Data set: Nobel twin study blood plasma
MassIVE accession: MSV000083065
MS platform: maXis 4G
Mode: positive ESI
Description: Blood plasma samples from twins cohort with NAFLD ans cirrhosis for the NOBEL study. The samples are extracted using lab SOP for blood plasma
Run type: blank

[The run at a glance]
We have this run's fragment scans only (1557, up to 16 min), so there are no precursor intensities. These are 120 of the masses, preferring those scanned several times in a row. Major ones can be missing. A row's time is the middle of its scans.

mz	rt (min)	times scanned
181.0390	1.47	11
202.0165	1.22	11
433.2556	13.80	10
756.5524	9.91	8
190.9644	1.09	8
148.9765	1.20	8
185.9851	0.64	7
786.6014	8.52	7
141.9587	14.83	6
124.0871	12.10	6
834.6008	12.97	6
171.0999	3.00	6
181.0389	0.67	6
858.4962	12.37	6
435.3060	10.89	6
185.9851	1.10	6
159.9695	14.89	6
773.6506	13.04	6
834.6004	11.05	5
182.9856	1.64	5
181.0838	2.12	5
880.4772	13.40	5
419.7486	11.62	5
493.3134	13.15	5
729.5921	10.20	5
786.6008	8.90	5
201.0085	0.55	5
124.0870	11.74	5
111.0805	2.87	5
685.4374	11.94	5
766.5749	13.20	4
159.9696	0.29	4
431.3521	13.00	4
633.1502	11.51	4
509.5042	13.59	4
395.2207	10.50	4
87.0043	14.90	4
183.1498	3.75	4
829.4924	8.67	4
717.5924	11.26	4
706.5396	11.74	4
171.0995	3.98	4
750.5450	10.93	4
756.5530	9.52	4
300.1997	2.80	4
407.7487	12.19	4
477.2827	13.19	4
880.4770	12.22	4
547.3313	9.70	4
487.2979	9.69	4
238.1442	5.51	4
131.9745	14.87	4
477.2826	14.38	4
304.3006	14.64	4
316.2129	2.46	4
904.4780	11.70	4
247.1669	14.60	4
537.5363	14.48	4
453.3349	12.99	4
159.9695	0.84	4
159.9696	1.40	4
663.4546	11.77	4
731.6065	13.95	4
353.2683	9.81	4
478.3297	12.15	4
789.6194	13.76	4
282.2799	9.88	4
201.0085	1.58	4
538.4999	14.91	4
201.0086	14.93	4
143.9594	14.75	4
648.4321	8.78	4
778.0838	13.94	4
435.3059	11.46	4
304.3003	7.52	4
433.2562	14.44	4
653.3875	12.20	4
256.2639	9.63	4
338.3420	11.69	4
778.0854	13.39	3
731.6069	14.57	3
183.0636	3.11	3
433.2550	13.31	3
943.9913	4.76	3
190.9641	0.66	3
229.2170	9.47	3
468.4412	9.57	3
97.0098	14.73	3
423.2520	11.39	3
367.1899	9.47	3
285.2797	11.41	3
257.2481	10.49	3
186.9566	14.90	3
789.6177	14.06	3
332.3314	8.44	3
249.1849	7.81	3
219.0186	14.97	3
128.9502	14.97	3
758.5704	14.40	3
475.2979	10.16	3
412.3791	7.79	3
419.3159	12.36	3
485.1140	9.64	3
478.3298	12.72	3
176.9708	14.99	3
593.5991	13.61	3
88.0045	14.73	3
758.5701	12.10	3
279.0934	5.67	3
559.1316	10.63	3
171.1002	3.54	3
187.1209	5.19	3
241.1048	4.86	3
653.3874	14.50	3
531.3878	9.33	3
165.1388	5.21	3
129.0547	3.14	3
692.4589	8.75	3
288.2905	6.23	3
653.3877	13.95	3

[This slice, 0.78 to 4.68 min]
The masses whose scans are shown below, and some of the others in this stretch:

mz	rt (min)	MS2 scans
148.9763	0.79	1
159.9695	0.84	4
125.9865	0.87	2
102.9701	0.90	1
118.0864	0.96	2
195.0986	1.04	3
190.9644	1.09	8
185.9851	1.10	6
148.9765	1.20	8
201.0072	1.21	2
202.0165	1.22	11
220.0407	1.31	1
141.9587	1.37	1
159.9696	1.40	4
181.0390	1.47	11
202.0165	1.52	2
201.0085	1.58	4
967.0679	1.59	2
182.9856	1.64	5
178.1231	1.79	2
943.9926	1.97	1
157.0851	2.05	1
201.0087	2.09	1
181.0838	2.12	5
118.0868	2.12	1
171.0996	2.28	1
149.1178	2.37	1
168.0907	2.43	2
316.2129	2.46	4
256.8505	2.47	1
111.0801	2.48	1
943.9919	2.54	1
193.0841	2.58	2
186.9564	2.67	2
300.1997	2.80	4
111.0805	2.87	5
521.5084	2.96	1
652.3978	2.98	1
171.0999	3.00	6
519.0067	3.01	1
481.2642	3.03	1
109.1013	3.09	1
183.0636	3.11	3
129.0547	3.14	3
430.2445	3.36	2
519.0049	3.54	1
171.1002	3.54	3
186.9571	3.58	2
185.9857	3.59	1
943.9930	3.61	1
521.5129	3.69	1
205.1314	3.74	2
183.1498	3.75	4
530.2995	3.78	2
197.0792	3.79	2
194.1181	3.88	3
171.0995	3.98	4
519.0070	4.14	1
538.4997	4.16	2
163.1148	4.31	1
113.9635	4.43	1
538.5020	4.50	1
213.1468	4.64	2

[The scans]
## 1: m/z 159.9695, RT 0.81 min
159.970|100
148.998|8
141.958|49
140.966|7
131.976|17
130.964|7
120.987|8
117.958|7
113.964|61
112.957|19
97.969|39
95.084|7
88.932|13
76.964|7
Reads as inorganic or metal-containing ion. (p = 0.80)

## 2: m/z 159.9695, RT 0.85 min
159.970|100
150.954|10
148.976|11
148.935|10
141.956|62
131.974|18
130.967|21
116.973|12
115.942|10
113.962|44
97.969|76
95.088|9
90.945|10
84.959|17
Reads as inorganic or metal-containing ion. (p = 0.80)

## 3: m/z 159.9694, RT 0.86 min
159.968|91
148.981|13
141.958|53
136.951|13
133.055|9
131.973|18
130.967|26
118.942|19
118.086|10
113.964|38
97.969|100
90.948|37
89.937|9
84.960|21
Reads as inorganic or metal-containing ion. (p = 0.80)

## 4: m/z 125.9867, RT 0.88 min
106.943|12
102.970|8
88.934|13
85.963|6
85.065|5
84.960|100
Reads as inorganic or metal-containing ion. (p = 0.80)

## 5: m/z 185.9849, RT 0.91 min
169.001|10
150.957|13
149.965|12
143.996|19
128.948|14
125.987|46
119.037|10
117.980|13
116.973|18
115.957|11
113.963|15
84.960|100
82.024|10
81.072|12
Reads as inorganic or metal-containing ion. (p = 0.65)

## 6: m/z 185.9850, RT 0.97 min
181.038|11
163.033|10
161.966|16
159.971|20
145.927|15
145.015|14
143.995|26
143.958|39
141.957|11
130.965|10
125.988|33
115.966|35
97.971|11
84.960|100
Reads as inorganic or metal-containing ion. (p = 0.65)

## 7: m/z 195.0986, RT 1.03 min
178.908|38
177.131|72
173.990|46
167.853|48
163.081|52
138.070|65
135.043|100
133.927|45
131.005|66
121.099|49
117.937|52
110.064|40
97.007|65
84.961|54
Best ion formula, uncertain: C9H16NaO3+. Another ion of the same compound would help confirm this.

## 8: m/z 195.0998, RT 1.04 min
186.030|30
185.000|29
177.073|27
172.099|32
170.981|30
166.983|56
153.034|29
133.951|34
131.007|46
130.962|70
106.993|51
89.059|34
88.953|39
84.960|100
Best ion formula, uncertain: C9H16NaO3+. Another ion of the same compound would help confirm this. Some main peaks are unassigned, so the spectrum may be mixed.

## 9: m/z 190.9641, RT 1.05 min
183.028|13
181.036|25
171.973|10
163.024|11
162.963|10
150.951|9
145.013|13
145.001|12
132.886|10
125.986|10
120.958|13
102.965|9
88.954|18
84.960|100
Reads as inorganic or metal-containing ion. (p = 0.65)

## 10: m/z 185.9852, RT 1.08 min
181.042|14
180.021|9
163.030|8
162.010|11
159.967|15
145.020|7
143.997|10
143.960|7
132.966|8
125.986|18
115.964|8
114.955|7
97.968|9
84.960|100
Reads as inorganic or metal-containing ion. (p = 0.65)

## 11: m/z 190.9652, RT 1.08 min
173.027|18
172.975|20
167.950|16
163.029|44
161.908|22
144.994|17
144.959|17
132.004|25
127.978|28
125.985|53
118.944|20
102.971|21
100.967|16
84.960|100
Reads as inorganic or metal-containing ion. (p = 0.65)

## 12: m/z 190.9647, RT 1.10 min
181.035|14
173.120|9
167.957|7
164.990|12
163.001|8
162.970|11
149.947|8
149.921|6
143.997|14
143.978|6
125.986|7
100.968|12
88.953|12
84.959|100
Reads as inorganic or metal-containing ion. (p = 0.65)

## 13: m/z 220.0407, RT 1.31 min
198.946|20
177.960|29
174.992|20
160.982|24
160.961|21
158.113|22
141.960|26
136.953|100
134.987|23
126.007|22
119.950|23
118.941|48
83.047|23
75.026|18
Reads as inorganic or metal-containing ion. (p = 0.65)

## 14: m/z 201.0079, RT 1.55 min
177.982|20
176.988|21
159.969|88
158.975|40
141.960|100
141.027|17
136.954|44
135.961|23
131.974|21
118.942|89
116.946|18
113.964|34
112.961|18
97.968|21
Reads as inorganic or metal-containing ion. (p = 0.65)

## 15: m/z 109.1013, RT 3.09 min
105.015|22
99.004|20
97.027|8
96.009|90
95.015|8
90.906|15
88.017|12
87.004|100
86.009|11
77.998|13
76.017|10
Best ion formula, uncertain: C8H13+. May be an in-source fragment. Some main peaks are unassigned, so the spectrum may be mixed.

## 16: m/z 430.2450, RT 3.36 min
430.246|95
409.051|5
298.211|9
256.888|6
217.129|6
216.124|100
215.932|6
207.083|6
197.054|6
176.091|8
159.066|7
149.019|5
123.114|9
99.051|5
Best ion formula, uncertain: C21H36NO8+. This scan alone may not settle the call. (p = 0.76).
Assigned peaks:
159.066: C7H11O4+
176.091: C7H14NO4+
216.124: C10H18NO4+
430.246: C21H36NO8+ (precursor)

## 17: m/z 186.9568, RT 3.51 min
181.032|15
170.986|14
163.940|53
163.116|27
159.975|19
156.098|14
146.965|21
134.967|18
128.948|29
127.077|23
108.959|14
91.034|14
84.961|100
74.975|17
Reads as inorganic or metal-containing ion. This scan alone may not settle the call. (p = 0.78)

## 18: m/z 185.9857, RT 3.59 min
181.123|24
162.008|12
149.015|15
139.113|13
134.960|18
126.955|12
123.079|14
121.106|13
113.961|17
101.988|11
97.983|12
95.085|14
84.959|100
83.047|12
Unassigned.

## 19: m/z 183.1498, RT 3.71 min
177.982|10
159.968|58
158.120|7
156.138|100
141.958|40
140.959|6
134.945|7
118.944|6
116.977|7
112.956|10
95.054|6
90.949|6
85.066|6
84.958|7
Composition C10H19N2O+; not identified further. This scan alone may not settle the call.

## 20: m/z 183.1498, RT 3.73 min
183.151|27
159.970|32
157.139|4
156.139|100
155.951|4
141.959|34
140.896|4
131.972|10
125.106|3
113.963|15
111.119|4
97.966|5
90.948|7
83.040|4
Likely formula C10H18N2O ([M+H]+, ion C10H19N2O+). (p = 0.89).
Assigned peaks:
156.139: C9H18NO+ (HCN lost)
183.151: C10H19N2O+ (precursor)

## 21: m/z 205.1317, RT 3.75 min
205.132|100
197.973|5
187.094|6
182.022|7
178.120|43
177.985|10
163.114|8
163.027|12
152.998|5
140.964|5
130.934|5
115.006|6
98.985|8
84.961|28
Comes out with scan 20, and together they fit one molecule, C10H18N2O, as [M+H]+ there and [M+Na]+ here. The ion is then C10H18N2NaO+.

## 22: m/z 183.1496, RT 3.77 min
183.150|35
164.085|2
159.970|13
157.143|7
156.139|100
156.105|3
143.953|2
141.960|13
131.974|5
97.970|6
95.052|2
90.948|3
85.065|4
Likely formula C10H18N2O ([M+H]+, ion C10H19N2O+). (p = 0.89).
Assigned peaks:
85.065: C5H9O+ (C5H10N2 lost)
156.139: C9H18NO+ (HCN lost)
183.150: C10H19N2O+ (precursor)

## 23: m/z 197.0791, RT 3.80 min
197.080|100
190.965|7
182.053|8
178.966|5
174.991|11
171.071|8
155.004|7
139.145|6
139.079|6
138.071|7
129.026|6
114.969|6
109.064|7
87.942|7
Best ion formula, uncertain: C8H14NaO4+. Another ion of the same compound would help confirm this.

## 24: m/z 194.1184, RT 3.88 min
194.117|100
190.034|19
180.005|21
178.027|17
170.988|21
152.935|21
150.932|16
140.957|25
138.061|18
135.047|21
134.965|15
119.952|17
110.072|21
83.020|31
Best ion formula, uncertain: C11H16NO2+. This scan alone may not settle the call. Some main peaks are unassigned, so the spectrum may be mixed.

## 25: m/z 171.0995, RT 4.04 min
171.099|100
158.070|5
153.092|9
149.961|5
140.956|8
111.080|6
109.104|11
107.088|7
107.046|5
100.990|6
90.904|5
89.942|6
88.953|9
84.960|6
No annotation.

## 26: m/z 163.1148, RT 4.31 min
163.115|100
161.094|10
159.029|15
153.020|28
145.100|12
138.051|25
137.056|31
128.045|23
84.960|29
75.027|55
Best ion formula, uncertain: C8H19OS+.

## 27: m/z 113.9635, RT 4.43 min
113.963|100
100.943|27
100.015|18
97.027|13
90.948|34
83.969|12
Reads as inorganic or metal-containing ion. (p = 0.65)

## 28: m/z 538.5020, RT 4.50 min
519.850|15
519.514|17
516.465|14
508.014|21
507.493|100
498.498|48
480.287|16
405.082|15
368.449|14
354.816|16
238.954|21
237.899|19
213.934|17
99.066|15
No confident match or formula.

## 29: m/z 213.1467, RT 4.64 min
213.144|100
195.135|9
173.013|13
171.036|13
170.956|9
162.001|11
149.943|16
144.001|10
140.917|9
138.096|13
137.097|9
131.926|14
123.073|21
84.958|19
Mass differences fit H2O to 195.135.

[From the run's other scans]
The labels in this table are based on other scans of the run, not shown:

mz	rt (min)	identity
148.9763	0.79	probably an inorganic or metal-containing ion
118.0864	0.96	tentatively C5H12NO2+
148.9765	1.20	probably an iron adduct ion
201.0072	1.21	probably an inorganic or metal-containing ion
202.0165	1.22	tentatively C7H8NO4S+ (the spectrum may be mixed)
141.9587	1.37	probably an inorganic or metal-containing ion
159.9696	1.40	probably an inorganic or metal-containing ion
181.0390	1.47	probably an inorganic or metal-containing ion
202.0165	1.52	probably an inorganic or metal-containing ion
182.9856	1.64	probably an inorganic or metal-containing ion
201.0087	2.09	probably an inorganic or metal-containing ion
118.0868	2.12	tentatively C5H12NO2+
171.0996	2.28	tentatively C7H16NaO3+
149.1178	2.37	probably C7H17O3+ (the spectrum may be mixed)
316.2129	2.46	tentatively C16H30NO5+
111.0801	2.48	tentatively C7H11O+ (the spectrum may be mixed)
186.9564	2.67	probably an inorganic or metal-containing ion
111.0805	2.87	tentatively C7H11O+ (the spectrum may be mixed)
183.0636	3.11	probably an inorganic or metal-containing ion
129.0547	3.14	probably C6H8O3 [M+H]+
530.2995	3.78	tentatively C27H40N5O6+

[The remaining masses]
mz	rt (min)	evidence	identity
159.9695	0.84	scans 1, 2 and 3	probably an inorganic or metal-containing ion
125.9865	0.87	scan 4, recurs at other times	probably an inorganic or metal-containing ion (perhaps background, or a peak's tail)
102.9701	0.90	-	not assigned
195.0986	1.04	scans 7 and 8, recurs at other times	tentatively C9H16NaO3+ (perhaps background, or a peak's tail)
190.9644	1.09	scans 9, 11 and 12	probably an inorganic or metal-containing ion
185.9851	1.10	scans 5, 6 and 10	probably an inorganic or metal-containing ion
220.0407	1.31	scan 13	probably an inorganic or metal-containing ion
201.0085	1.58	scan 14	probably an inorganic or metal-containing ion
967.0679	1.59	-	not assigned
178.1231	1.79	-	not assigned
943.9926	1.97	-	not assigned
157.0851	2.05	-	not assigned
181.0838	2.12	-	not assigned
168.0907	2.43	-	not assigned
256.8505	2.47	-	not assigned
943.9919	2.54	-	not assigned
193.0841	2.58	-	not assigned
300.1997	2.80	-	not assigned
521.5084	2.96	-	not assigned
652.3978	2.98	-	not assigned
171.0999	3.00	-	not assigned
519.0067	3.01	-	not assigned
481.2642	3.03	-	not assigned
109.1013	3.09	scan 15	tentatively C8H13+ (the spectrum may be mixed)
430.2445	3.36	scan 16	tentatively C21H36NO8+
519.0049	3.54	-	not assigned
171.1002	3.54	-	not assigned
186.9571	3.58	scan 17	probably an inorganic or metal-containing ion
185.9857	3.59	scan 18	not assigned
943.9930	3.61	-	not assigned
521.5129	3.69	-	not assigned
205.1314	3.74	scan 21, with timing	probably [M+Na]+ of the molecule that gives 183.1498 (C10H18N2O)
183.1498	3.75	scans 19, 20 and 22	probably C10H18N2O [M+H]+
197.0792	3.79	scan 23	tentatively C8H14NaO4+
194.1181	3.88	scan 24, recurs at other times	tentatively C11H16NO2+ (the spectrum may be mixed) (perhaps background, or a peak's tail)
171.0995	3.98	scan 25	not assigned
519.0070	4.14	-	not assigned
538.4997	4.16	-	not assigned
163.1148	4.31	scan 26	tentatively C8H19OS+
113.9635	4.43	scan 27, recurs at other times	probably an inorganic or metal-containing ion (perhaps background, or a peak's tail)
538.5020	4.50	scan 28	not assigned
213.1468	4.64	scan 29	not assigned

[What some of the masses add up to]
- At 3.75 min, 2 masses probably come from one molecule, C10H18N2O: 183.1498 [M+H]+ and 205.1314 [M+Na]+.